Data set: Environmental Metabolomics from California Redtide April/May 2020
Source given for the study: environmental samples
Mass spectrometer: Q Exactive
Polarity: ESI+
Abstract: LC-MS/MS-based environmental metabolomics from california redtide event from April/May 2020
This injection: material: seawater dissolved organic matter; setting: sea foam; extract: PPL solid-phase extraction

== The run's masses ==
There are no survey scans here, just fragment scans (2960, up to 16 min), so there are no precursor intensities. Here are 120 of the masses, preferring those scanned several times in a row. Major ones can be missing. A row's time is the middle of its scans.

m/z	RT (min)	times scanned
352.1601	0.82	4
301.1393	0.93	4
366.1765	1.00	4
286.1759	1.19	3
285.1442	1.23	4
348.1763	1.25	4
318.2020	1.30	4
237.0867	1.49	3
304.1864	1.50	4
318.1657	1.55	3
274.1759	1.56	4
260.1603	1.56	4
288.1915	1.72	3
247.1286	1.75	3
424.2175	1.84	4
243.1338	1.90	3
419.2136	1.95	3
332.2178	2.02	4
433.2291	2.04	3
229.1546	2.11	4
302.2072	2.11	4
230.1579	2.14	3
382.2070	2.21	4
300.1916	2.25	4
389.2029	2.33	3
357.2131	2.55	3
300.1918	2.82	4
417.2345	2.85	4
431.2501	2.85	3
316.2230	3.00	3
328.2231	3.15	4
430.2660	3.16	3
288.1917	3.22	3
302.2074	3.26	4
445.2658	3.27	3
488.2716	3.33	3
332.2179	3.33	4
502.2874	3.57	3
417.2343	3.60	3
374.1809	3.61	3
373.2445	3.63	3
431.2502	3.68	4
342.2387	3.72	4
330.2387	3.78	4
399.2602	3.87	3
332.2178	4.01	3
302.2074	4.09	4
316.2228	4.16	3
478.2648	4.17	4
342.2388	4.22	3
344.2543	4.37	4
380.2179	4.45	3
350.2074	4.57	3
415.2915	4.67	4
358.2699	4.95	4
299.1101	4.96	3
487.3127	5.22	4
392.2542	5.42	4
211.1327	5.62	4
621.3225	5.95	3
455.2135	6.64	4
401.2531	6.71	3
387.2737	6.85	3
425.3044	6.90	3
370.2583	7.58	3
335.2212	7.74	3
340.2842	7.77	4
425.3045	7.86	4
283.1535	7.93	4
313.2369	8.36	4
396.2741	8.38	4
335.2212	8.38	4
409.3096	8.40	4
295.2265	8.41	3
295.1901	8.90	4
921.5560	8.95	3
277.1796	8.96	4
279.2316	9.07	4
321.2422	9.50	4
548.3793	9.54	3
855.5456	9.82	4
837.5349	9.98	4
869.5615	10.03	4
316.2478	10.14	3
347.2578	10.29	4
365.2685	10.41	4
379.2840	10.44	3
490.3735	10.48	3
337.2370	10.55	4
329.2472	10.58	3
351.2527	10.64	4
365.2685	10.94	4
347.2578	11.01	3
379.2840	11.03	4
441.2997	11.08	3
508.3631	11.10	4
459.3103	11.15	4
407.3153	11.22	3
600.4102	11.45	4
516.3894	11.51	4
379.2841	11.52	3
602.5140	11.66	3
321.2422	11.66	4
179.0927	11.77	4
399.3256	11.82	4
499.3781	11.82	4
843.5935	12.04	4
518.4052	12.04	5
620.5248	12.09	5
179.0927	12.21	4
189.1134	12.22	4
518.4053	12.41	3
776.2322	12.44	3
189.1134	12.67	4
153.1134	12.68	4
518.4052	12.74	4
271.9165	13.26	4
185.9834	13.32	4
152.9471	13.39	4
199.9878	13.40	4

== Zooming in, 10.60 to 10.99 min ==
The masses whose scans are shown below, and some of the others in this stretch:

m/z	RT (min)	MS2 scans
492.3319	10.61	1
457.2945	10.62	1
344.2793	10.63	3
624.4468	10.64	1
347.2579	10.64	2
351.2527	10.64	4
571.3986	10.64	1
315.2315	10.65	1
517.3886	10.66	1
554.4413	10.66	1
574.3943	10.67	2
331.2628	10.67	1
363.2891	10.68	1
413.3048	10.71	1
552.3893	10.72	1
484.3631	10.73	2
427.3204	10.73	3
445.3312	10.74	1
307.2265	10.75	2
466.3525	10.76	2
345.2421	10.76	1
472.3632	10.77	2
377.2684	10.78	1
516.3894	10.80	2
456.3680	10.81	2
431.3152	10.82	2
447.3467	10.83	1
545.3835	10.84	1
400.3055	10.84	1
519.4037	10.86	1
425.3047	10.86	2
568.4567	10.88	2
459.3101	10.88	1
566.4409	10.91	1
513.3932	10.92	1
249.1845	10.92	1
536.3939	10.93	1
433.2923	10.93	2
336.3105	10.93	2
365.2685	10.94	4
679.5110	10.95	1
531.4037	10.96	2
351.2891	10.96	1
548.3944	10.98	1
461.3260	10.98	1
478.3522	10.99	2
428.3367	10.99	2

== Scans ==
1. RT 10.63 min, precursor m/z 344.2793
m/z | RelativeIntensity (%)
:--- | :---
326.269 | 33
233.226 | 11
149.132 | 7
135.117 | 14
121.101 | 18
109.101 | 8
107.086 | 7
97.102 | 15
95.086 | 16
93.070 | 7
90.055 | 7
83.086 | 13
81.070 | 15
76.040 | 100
The ion is C19H38NO4+. (p = 1.00). Likely class: Carboxylic acids and derivatives.
Annotated peaks: m/z 76.040 C2H6NO2+ | m/z 81.070 C6H9+ | m/z 83.086 C6H11+ | m/z 90.055 C3H8NO2+ | m/z 93.070 C7H9+ | m/z 95.086 C7H11+ | m/z 97.102 C7H13+ | m/z 107.086 C8H11+ | m/z 109.101 C8H13+ | m/z 135.117 C10H15+ | m/z 149.132 C11H17+ | m/z 233.226 C17H29+ | m/z 326.269 C19H36NO3+ loss of H2O

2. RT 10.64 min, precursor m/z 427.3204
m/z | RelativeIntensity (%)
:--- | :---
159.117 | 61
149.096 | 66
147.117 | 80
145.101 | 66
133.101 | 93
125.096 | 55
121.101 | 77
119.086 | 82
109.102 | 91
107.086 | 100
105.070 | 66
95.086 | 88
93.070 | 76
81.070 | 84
The ion is C28H43O3+. (p = 1.00).
Annotated peaks: m/z 81.070 C6H9+ | m/z 93.070 C7H9+ | m/z 95.086 C7H11+ | m/z 105.070 C8H9+ | m/z 107.086 C8H11+ | m/z 109.102 C8H13+ | m/z 119.086 C9H11+ | m/z 125.096 C8H13O+ | m/z 149.096 C10H13O+ | m/z 159.117 C12H15+

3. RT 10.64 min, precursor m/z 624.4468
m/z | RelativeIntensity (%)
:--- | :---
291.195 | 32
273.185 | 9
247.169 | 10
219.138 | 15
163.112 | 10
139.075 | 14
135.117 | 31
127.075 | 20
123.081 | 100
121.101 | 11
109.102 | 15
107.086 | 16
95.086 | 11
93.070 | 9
Likely formula C35H58O8 ([M+NH4]+, ion C35H62NO8+). (p = 0.94).
Annotated peaks: m/z 93.070 C7H9+ | m/z 95.086 C7H11+ | m/z 107.086 C8H11+ | m/z 109.102 C8H13+ | m/z 127.075 C7H11O2+ | m/z 135.117 C10H15+ | m/z 139.075 C8H11O2+ | m/z 163.112 C11H15O+ | m/z 219.138 C14H19O2+ | m/z 247.169 C16H23O2+ | m/z 273.185 C18H25O2+ | m/z 291.195 C18H27O3+

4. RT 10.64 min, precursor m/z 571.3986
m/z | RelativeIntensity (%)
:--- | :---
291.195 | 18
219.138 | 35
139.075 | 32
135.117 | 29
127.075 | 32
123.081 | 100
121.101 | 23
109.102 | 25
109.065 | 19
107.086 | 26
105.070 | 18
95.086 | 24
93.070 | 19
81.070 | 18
Comes out with scan 3, and the two masses fit one molecule, C35H58O8, as [M+NH4]+ there and [M+H-2H2O]+ here. That would make the ion C35H55O6+.
Annotated peaks: m/z 81.070 C6H9+ | m/z 93.070 C7H9+ | m/z 95.086 C7H11+ | m/z 105.070 C8H9+ | m/z 107.086 C8H11+ | m/z 109.065 C7H9O+ | m/z 109.102 C8H13+ | m/z 127.075 C7H11O2+ | m/z 135.117 C10H15+ | m/z 139.075 C8H11O2+ | m/z 219.138 C14H19O2+ | m/z 291.195 C18H27O3+

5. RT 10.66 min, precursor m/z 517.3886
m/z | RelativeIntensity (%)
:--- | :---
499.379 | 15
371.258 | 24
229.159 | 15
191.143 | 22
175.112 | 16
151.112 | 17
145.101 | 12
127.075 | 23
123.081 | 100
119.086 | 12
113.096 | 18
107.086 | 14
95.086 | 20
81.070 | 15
Tentative composition C32H53O5+. (p = 0.78).
Annotated peaks: m/z 81.070 C6H9+ | m/z 95.086 C7H11+ | m/z 107.086 C8H11+ | m/z 113.096 C7H13O+ | m/z 119.086 C9H11+ | m/z 127.075 C7H11O2+ | m/z 151.112 C10H15O+ | m/z 175.112 C12H15O+ | m/z 191.143 C13H19O+ | m/z 229.159 C16H21O+ | m/z 371.258 C24H35O3+ loss of C8H18O2 | m/z 499.379 C32H51O4+ loss of H2O

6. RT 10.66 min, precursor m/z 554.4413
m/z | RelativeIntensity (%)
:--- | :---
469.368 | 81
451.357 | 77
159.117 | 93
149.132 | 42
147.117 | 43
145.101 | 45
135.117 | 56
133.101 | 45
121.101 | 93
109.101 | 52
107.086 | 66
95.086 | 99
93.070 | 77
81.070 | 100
Level 4: C32H56O6 | [M+NH4]+.
Annotated peaks: m/z 81.070 C6H9+ | m/z 93.070 C7H9+ | m/z 95.086 C7H11+ | m/z 107.086 C8H11+ | m/z 109.101 C8H13+ | m/z 135.117 C10H15+ | m/z 149.132 C11H17+ | m/z 159.117 C12H15+ | m/z 451.357 C31H47O2+ | m/z 469.368 C31H49O3+

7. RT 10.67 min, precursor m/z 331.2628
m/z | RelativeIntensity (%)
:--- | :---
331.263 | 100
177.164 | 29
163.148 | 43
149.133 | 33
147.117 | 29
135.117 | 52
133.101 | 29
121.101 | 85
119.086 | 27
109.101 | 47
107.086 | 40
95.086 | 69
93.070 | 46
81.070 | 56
The ion is C22H35O2+. (p = 1.00). Likely class: Fatty Acyls.
Annotated peaks: m/z 81.070 C6H9+ | m/z 93.070 C7H9+ | m/z 95.086 C7H11+ | m/z 107.086 C8H11+ | m/z 109.101 C8H13+ | m/z 119.086 C9H11+ | m/z 135.117 C10H15+ loss of C12H20O2 | m/z 149.133 C11H17+ loss of C11H18O2 | m/z 163.148 C12H19+ loss of C10H16O2 | m/z 177.164 C13H21+ loss of C9H14O2 | m/z 331.263 C22H35O2+ precursor

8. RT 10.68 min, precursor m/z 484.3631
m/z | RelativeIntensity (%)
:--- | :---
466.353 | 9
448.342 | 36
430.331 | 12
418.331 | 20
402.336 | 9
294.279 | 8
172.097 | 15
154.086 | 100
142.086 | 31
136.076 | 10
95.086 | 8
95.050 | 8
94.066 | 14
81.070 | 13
Likely formula C27H49NO6 ([M+H]+, ion C27H50NO6+). (p = 0.83).
Annotated peaks: m/z 81.070 C6H9+ | m/z 94.066 C6H8N+ | m/z 95.050 C6H7O+ | m/z 95.086 C7H11+ | m/z 136.076 C8H10NO+ | m/z 142.086 C7H12NO2+ | m/z 154.086 C8H12NO2+ | m/z 172.097 C8H14NO3+ | m/z 294.279 C19H36NO+ loss of C8H14O5 | m/z 402.336 C26H44NO2+ | m/z 418.331 C26H44NO3+ | m/z 430.331 C27H44NO3+ loss of 3 H2O | m/z 448.342 C27H46NO4+ loss of 2 H2O | m/z 466.353 C27H48NO5+ loss of H2O

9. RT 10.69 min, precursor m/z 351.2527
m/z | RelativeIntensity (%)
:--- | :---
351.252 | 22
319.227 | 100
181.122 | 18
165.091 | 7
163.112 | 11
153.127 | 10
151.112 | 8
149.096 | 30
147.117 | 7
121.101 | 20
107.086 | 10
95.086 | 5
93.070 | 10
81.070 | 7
Likely formula C21H34O4 ([M+H]+, ion C21H35O4+). (p = 0.75).
Annotated peaks: m/z 81.070 C6H9+ | m/z 93.070 C7H9+ | m/z 95.086 C7H11+ | m/z 107.086 C8H11+ | m/z 149.096 C10H13O+ | m/z 151.112 C10H15O+ | m/z 153.127 C10H17O+ loss of C11H18O3 | m/z 163.112 C11H15O+ loss of C10H20O3 | m/z 165.091 C10H13O2+ loss of C11H22O2 | m/z 181.122 C11H17O2+ loss of C10H18O2 | m/z 319.227 C20H31O3+ loss of CH4O | m/z 351.252 C21H35O4+ precursor

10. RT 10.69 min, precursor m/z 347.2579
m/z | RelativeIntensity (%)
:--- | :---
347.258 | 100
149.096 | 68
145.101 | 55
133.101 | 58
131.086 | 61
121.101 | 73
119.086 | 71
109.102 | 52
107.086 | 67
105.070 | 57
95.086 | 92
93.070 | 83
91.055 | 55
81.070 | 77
The ion is C22H35O3+. (p = 1.00).
Annotated peaks: m/z 81.070 C6H9+ | m/z 91.055 C7H7+ | m/z 93.070 C7H9+ | m/z 95.086 C7H11+ | m/z 105.070 C8H9+ | m/z 107.086 C8H11+ | m/z 109.102 C8H13+ | m/z 119.086 C9H11+ | m/z 149.096 C10H13O+ loss of C12H22O2 | m/z 347.258 C22H35O3+ precursor

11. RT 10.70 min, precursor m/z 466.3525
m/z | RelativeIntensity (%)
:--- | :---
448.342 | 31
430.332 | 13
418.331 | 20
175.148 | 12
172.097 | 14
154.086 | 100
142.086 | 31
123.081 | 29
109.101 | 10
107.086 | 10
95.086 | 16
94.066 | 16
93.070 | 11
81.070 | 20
Tentative composition C27H48NO5+. (p = 0.77).
Annotated peaks: m/z 81.070 C6H9+ | m/z 93.070 C7H9+ | m/z 94.066 C6H8N+ | m/z 95.086 C7H11+ | m/z 107.086 C8H11+ | m/z 109.101 C8H13+ | m/z 142.086 C7H12NO2+ | m/z 154.086 C8H12NO2+ | m/z 172.097 C8H14NO3+ | m/z 175.148 C13H19+ | m/z 418.331 C26H44NO3+ loss of CH4O2 | m/z 430.332 C27H44NO3+ loss of 2 H2O | m/z 448.342 C27H46NO4+ loss of H2O

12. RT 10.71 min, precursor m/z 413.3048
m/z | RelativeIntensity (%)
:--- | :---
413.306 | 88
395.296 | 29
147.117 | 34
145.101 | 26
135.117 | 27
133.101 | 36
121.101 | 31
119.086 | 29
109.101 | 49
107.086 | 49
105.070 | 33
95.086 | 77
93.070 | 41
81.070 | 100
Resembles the [M+H]+ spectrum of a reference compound (CC1(C(=O)O)CCC2(C)CCC3(C)C(=C2C1)CC(=O)C1C2(C)CCC(=O)C(C)(C)C2CCC13C, m/z 469.3312); the precursor differs by -C3H4O. (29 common, 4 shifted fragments) So [M+H]+ of C27H40O3. Treat the relationship as a lead only.
Annotated peaks: m/z 81.070 C6H9+ | m/z 93.070 C7H9+ | m/z 95.086 C7H11+ | m/z 105.070 C8H9+ | m/z 107.086 C8H11+ | m/z 109.101 C8H13+ | m/z 119.086 C9H11+ | m/z 135.117 C10H15+ | m/z 395.296 C27H39O2+ loss of H2O | m/z 413.306 C27H41O3+ precursor

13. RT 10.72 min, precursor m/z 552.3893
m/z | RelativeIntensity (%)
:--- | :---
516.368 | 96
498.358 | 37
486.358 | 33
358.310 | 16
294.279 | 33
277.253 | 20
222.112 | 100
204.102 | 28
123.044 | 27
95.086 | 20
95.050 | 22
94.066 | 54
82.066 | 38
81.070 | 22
Tentative composition C31H54NO7+. (p = 0.77).
Annotated peaks: m/z 81.070 C6H9+ | m/z 82.066 C5H8N+ | m/z 94.066 C6H8N+ | m/z 95.050 C6H7O+ | m/z 95.086 C7H11+ | m/z 123.044 C7H7O2+ | m/z 204.102 C12H14NO2+ | m/z 222.112 C12H16NO3+ | m/z 277.253 C19H33O+ | m/z 294.279 C19H36NO+ | m/z 358.310 C24H40NO+ loss of C7H14O6 | m/z 486.358 C30H48NO4+ | m/z 498.358 C31H48NO4+ loss of 3 H2O | m/z 516.368 C31H50NO5+ loss of 2 H2O

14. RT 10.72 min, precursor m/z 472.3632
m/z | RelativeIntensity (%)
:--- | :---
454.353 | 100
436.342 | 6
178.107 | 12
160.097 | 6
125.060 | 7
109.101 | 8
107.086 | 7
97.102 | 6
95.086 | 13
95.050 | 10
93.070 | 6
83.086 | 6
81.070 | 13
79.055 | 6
Likely formula C26H49NO6 ([M+H]+, ion C26H50NO6+). (p = 0.85).
Annotated peaks: m/z 79.055 C6H7+ | m/z 81.070 C6H9+ | m/z 83.086 C6H11+ | m/z 93.070 C7H9+ | m/z 95.050 C6H7O+ | m/z 95.086 C7H11+ | m/z 97.102 C7H13+ | m/z 107.086 C8H11+ | m/z 109.101 C8H13+ | m/z 125.060 C7H9O2+ | m/z 160.097 C7H14NO3+ | m/z 178.107 C7H16NO4+ | m/z 436.342 C26H46NO4+ loss of 2 H2O | m/z 454.353 C26H48NO5+ loss of H2O

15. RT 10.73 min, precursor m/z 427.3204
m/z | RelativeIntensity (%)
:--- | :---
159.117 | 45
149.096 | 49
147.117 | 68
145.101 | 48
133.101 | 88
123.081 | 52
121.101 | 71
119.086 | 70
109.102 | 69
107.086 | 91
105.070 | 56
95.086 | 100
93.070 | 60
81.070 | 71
The ion is C28H43O3+. (p = 1.00).
Annotated peaks: m/z 81.070 C6H9+ | m/z 93.070 C7H9+ | m/z 95.086 C7H11+ | m/z 105.070 C8H9+ | m/z 107.086 C8H11+ | m/z 109.102 C8H13+ | m/z 119.086 C9H11+ | m/z 149.096 C10H13O+ | m/z 159.117 C12H15+

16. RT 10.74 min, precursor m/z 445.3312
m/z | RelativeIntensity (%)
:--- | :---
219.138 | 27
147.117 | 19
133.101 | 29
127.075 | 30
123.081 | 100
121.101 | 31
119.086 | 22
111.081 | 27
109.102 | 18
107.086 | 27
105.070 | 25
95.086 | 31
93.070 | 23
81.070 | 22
The ion is C28H45O4+. (p = 0.95).
Annotated peaks: m/z 81.070 C6H9+ | m/z 93.070 C7H9+ | m/z 95.086 C7H11+ | m/z 105.070 C8H9+ | m/z 107.086 C8H11+ | m/z 109.102 C8H13+ | m/z 111.081 C7H11O+ | m/z 119.086 C9H11+ | m/z 127.075 C7H11O2+ | m/z 219.138 C14H19O2+

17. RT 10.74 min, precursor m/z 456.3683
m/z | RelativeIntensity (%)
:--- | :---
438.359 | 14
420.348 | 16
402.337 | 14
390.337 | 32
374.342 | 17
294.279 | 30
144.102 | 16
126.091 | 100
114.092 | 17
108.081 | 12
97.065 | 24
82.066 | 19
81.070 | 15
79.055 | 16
Likely formula C26H49NO5 ([M+H]+, ion C26H50NO5+). (p = 0.91).
Annotated peaks: m/z 79.055 C6H7+ | m/z 81.070 C6H9+ | m/z 82.066 C5H8N+ | m/z 97.065 C6H9O+ | m/z 108.081 C7H10N+ | m/z 114.092 C6H12NO+ | m/z 126.091 C7H12NO+ | m/z 144.102 C7H14NO2+ | m/z 294.279 C19H36NO+ loss of C7H14O4 | m/z 374.342 C25H44NO+ | m/z 390.337 C25H44NO2+ | m/z 402.337 C26H44NO2+ loss of 3 H2O | m/z 420.348 C26H46NO3+ loss of 2 H2O | m/z 438.359 C26H48NO4+ loss of H2O

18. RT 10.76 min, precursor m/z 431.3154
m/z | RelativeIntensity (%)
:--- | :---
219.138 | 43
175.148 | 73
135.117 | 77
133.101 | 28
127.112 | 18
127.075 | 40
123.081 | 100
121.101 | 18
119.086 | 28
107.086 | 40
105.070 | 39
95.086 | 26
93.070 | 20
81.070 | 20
The ion is C27H43O4+. (p = 1.00).
Annotated peaks: m/z 81.070 C6H9+ | m/z 93.070 C7H9+ | m/z 95.086 C7H11+ | m/z 105.070 C8H9+ | m/z 107.086 C8H11+ | m/z 119.086 C9H11+ | m/z 127.075 C7H11O2+ | m/z 127.112 C8H15O+ | m/z 135.117 C10H15+ | m/z 175.148 C13H19+ | m/z 219.138 C14H19O2+

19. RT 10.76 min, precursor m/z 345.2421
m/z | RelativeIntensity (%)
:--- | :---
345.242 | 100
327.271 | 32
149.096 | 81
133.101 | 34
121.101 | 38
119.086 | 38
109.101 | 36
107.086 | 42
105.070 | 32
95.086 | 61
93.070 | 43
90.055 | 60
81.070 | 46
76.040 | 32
The ion is C22H33O3+. (p = 1.00).
Annotated peaks: m/z 81.070 C6H9+ | m/z 93.070 C7H9+ | m/z 95.086 C7H11+ | m/z 105.070 C8H9+ | m/z 107.086 C8H11+ | m/z 109.101 C8H13+ | m/z 119.086 C9H11+ | m/z 149.096 C10H13O+ loss of C12H20O2 | m/z 345.242 C22H33O3+ precursor

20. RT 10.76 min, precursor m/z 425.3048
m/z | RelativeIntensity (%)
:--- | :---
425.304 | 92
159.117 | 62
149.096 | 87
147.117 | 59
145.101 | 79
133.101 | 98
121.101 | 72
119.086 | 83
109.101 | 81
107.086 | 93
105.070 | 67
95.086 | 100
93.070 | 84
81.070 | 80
The ion is C28H41O3+. (p = 0.97).
Annotated peaks: m/z 81.070 C6H9+ | m/z 93.070 C7H9+ | m/z 95.086 C7H11+ | m/z 105.070 C8H9+ | m/z 107.086 C8H11+ | m/z 109.101 C8H13+ | m/z 119.086 C9H11+ | m/z 149.096 C10H13O+ | m/z 159.117 C12H15+ | m/z 425.304 C28H41O3+ precursor

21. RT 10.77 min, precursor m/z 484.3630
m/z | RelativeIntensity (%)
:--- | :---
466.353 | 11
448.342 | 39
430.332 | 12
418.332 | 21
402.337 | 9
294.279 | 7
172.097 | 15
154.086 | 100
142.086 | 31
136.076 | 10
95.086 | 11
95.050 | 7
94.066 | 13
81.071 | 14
Likely formula C27H49NO6 ([M+H]+, ion C27H50NO6+). (p = 0.83).
Annotated peaks: m/z 81.071 C6H9+ | m/z 94.066 C6H8N+ | m/z 95.050 C6H7O+ | m/z 95.086 C7H11+ | m/z 136.076 C8H10NO+ | m/z 142.086 C7H12NO2+ | m/z 154.086 C8H12NO2+ | m/z 172.097 C8H14NO3+ | m/z 294.279 C19H36NO+ loss of C8H14O5 | m/z 402.337 C26H44NO2+ | m/z 418.332 C26H44NO3+ | m/z 430.332 C27H44NO3+ loss of 3 H2O | m/z 448.342 C27H46NO4+ loss of 2 H2O | m/z 466.353 C27H48NO5+ loss of H2O

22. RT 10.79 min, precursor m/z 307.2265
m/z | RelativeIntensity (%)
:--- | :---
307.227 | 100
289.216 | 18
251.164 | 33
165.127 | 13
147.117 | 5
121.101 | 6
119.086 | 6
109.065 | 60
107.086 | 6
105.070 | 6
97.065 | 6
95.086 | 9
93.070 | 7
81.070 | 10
The ion is C19H31O3+. (p = 1.00).
Annotated peaks: m/z 81.070 C6H9+ | m/z 93.070 C7H9+ | m/z 95.086 C7H11+ | m/z 97.065 C6H9O+ | m/z 105.070 C8H9+ | m/z 107.086 C8H11+ | m/z 109.065 C7H9O+ loss of C12H22O2 | m/z 119.086 C9H11+ loss of C10H20O3 | m/z 165.127 C11H17O+ loss of C8H14O2 | m/z 251.164 C15H23O3+ loss of C4H8 | m/z 289.216 C19H29O2+ loss of H2O | m/z 307.227 C19H31O3+ precursor

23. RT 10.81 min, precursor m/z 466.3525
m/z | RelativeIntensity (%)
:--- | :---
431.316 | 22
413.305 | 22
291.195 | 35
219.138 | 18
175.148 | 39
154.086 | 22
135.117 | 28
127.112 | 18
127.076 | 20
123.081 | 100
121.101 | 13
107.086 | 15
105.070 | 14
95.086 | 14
Tentative composition C27H48NO5+. (p = 0.88).
Annotated peaks: m/z 95.086 C7H11+ | m/z 105.070 C8H9+ | m/z 107.086 C8H11+ | m/z 127.076 C7H11O2+ | m/z 127.112 C8H15O+ | m/z 135.117 C10H15+ | m/z 154.086 C8H12NO2+ | m/z 175.148 C13H19+ | m/z 219.138 C14H19O2+ | m/z 291.195 C18H27O3+ loss of C9H21NO2 | m/z 413.305 C27H41O3+ loss of 2 H2O + NH3 | m/z 431.316 C27H43O4+ loss of H2O + NH3

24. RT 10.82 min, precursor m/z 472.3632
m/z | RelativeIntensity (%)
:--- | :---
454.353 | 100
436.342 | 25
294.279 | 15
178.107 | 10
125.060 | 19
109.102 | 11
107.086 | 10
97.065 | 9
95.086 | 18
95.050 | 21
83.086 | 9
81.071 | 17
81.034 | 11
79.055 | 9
Likely formula C26H49NO6 ([M+H]+, ion C26H50NO6+). (p = 0.85).
Annotated peaks: m/z 79.055 C6H7+ | m/z 81.034 C5H5O+ | m/z 81.071 C6H9+ | m/z 83.086 C6H11+ | m/z 95.050 C6H7O+ | m/z 95.086 C7H11+ | m/z 97.065 C6H9O+ | m/z 107.086 C8H11+ | m/z 109.102 C8H13+ | m/z 125.060 C7H9O2+ | m/z 178.107 C7H16NO4+ | m/z 294.279 C19H36NO+ loss of C7H14O5 | m/z 436.342 C26H46NO4+ loss of 2 H2O | m/z 454.353 C26H48NO5+ loss of H2O

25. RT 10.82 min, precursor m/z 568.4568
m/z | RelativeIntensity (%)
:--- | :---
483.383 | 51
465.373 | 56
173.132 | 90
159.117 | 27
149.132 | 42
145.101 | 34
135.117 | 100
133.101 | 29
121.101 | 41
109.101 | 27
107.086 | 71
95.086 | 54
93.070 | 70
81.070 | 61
Likely formula C33H58O6 ([M+NH4]+, ion C33H62NO6+). (p = 0.81).
Annotated peaks: m/z 81.070 C6H9+ | m/z 93.070 C7H9+ | m/z 95.086 C7H11+ | m/z 107.086 C8H11+ | m/z 109.101 C8H13+ | m/z 135.117 C10H15+ | m/z 149.132 C11H17+ | m/z 159.117 C12H15+ | m/z 173.132 C13H17+ | m/z 465.373 C32H49O2+ | m/z 483.383 C32H51O3+

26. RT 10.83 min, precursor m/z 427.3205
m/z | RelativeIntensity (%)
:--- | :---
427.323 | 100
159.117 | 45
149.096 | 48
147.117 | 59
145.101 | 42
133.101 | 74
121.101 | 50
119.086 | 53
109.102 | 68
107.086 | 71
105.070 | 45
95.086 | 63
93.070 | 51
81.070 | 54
The ion is C28H43O3+. (p = 1.00).
Annotated peaks: m/z 81.070 C6H9+ | m/z 93.070 C7H9+ | m/z 95.086 C7H11+ | m/z 105.070 C8H9+ | m/z 107.086 C8H11+ | m/z 109.102 C8H13+ | m/z 119.086 C9H11+ | m/z 149.096 C10H13O+ | m/z 159.117 C12H15+ | m/z 427.323 C28H43O3+ precursor

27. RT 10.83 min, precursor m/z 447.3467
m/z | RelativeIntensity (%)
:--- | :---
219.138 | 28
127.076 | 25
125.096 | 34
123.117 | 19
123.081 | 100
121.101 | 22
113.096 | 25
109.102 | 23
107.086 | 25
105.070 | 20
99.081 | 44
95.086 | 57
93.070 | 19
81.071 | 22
The ion is C28H47O4+. (p = 0.99).
Annotated peaks: m/z 81.071 C6H9+ | m/z 93.070 C7H9+ | m/z 95.086 C7H11+ | m/z 99.081 C6H11O+ | m/z 105.070 C8H9+ | m/z 107.086 C8H11+ | m/z 109.102 C8H13+ | m/z 113.096 C7H13O+ | m/z 123.117 C9H15+ | m/z 125.096 C8H13O+ | m/z 127.076 C7H11O2+ | m/z 219.138 C14H19O2+

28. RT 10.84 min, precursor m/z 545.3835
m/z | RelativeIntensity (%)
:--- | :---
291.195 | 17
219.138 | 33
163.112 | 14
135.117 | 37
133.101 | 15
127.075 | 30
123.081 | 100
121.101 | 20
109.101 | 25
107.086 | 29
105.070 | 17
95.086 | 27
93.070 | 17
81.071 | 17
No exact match. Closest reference: alisol A 24-acetate, CC(=O)OC(C(O)CC(C)C1=C2CC(O)C3C4(C)CCC(=O)C(C)(C)C4CCC3(C)C2(C)CC1)C(C)(C)O ([M+H-H2O]+ 515.3731), shifted by +30.0106 (+CH2O). (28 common, 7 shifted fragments) That gives C33H53O6+. The link is tentative.
Annotated peaks: m/z 81.071 C6H9+ | m/z 93.070 C7H9+ | m/z 95.086 C7H11+ | m/z 105.070 C8H9+ | m/z 107.086 C8H11+ | m/z 109.101 C8H13+ | m/z 127.075 C7H11O2+ | m/z 135.117 C10H15+ | m/z 163.112 C11H15O+

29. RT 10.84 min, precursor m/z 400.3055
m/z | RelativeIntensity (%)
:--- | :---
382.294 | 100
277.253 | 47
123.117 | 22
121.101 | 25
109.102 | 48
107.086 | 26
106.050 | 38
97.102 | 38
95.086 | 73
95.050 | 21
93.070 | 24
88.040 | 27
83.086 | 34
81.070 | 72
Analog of FA 19:2 amide of serine; mass difference +18.0106, +H2O. 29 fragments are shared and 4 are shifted. That gives C22H42NO5+. The formula is firmer than the structure.
Annotated peaks: m/z 81.070 C6H9+ | m/z 83.086 C6H11+ | m/z 88.040 C3H6NO2+ | m/z 93.070 C7H9+ | m/z 95.086 C7H11+ | m/z 97.102 C7H13+ | m/z 106.050 C3H8NO3+ | m/z 107.086 C8H11+ | m/z 109.102 C8H13+ | m/z 123.117 C9H15+ | m/z 277.253 C19H33O+ loss of C3H9NO4 | m/z 382.294 C22H40NO4+ loss of H2O

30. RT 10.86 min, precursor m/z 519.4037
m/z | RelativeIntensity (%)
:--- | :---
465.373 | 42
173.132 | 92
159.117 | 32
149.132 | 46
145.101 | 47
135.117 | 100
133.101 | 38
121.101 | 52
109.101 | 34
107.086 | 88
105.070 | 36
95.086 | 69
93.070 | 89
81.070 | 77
Likely formula C32H54O5 ([M+H]+, ion C32H55O5+). (p = 0.86).
Annotated peaks: m/z 81.070 C6H9+ | m/z 93.070 C7H9+ | m/z 95.086 C7H11+ | m/z 105.070 C8H9+ | m/z 107.086 C8H11+ | m/z 109.101 C8H13+ | m/z 135.117 C10H15+ | m/z 149.132 C11H17+ | m/z 159.117 C12H15+ | m/z 173.132 C13H17+ | m/z 465.373 C32H49O2+ loss of 3 H2O

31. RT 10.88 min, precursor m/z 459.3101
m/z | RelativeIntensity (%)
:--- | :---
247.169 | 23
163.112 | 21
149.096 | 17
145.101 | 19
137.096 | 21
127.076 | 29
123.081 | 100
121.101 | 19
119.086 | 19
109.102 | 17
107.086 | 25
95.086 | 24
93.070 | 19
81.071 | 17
The ion is C28H43O5+. (p = 1.00).
Annotated peaks: m/z 81.071 C6H9+ | m/z 93.070 C7H9+ | m/z 95.086 C7H11+ | m/z 107.086 C8H11+ | m/z 109.102 C8H13+ | m/z 119.086 C9H11+ | m/z 127.076 C7H11O2+ | m/z 137.096 C9H13O+ | m/z 149.096 C10H13O+ | m/z 163.112 C11H15O+ | m/z 247.169 C16H23O2+

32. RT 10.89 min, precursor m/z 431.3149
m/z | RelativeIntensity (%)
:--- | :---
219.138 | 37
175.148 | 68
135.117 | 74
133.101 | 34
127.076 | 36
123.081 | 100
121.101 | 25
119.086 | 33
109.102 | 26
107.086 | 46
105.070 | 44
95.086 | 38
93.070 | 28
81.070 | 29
The ion is C27H43O4+. (p = 1.00).
Annotated peaks: m/z 81.070 C6H9+ | m/z 93.070 C7H9+ | m/z 95.086 C7H11+ | m/z 105.070 C8H9+ | m/z 107.086 C8H11+ | m/z 109.102 C8H13+ | m/z 119.086 C9H11+ | m/z 127.076 C7H11O2+ | m/z 135.117 C10H15+ | m/z 175.148 C13H19+ | m/z 219.138 C14H19O2+

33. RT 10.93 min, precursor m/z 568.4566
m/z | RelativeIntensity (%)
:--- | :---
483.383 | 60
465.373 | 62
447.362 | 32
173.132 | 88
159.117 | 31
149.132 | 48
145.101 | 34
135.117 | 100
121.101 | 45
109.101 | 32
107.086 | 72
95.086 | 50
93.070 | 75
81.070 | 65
Likely formula C33H58O6 ([M+NH4]+, ion C33H62NO6+). (p = 0.81).
Annotated peaks: m/z 81.070 C6H9+ | m/z 93.070 C7H9+ | m/z 95.086 C7H11+ | m/z 107.086 C8H11+ | m/z 109.101 C8H13+ | m/z 135.117 C10H15+ | m/z 149.132 C11H17+ | m/z 159.117 C12H15+ | m/z 173.132 C13H17+ | m/z 465.373 C32H49O2+ | m/z 483.383 C32H51O3+

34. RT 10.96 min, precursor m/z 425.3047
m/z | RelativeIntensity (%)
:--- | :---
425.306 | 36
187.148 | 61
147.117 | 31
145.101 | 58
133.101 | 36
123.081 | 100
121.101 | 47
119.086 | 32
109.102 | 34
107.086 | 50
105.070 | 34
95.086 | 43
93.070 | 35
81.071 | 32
The ion is C28H41O3+. (p = 1.00).
Annotated peaks: m/z 81.071 C6H9+ | m/z 93.070 C7H9+ | m/z 95.086 C7H11+ | m/z 105.070 C8H9+ | m/z 107.086 C8H11+ | m/z 109.102 C8H13+ | m/z 119.086 C9H11+ | m/z 187.148 C14H19+ | m/z 425.306 C28H41O3+ precursor

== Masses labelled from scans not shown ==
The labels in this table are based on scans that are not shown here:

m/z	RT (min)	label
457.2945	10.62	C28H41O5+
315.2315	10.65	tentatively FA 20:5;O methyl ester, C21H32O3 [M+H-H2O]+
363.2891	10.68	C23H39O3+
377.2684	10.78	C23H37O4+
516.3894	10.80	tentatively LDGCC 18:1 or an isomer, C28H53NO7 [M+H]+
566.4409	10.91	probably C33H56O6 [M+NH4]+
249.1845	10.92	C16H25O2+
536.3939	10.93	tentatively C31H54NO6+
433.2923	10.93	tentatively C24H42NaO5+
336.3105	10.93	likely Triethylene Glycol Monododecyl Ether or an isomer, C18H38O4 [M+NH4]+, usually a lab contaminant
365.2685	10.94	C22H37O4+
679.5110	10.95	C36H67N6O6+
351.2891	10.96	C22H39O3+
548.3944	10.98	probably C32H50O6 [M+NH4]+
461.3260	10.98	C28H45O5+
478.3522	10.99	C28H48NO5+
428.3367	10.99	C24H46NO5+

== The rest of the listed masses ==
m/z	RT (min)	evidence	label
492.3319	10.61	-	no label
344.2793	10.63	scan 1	C19H38NO4+
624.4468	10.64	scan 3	probably C35H58O8 [M+NH4]+
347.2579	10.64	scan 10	C22H35O3+
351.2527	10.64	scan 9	probably C21H34O4 [M+H]+
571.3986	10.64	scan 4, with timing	probably [M+H-2H2O]+ of the molecule that gives 624.4468 (C35H58O8)
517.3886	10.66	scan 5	tentatively C32H53O5+
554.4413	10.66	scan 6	probably C32H56O6 [M+NH4]+
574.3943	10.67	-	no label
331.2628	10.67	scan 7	C22H35O2+
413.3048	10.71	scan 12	probably C27H40O3 [M+H]+
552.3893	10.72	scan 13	tentatively C31H54NO7+
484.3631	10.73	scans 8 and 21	probably C27H49NO6 [M+H]+
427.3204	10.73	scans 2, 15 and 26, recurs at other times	C28H43O3+ (perhaps background, or a peak's tail)
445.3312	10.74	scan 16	C28H45O4+
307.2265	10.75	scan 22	C19H31O3+
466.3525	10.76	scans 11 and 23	tentatively C27H48NO5+
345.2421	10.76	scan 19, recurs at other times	C22H33O3+ (perhaps background, or a peak's tail)
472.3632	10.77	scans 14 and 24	probably C26H49NO6 [M+H]+
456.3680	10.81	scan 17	probably C26H49NO5 [M+H]+
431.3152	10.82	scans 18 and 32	C27H43O4+
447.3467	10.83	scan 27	C28H47O4+
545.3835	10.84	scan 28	C33H53O6+
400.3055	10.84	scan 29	C22H42NO5+
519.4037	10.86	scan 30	probably C32H54O5 [M+H]+
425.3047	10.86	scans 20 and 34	C28H41O3+
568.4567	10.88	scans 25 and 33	probably C33H58O6 [M+NH4]+
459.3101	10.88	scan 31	C28H43O5+
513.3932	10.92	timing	probably [M+H-2H2O]+ of the molecule that gives 566.4409 (C33H56O6)
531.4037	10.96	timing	probably [M+H-H2O]+ of the molecule that gives 566.4409 (C33H56O6)

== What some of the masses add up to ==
- At 10.64 min, 2 masses probably come from one molecule, C35H58O8: 624.4468 [M+NH4]+ and 571.3986 [M+H-2H2O]+.
- At 10.91 min, 3 masses probably come from one molecule, C33H56O6: 566.4409 [M+NH4]+, 531.4037 [M+H-H2O]+ and 513.3932 [M+H-2H2O]+.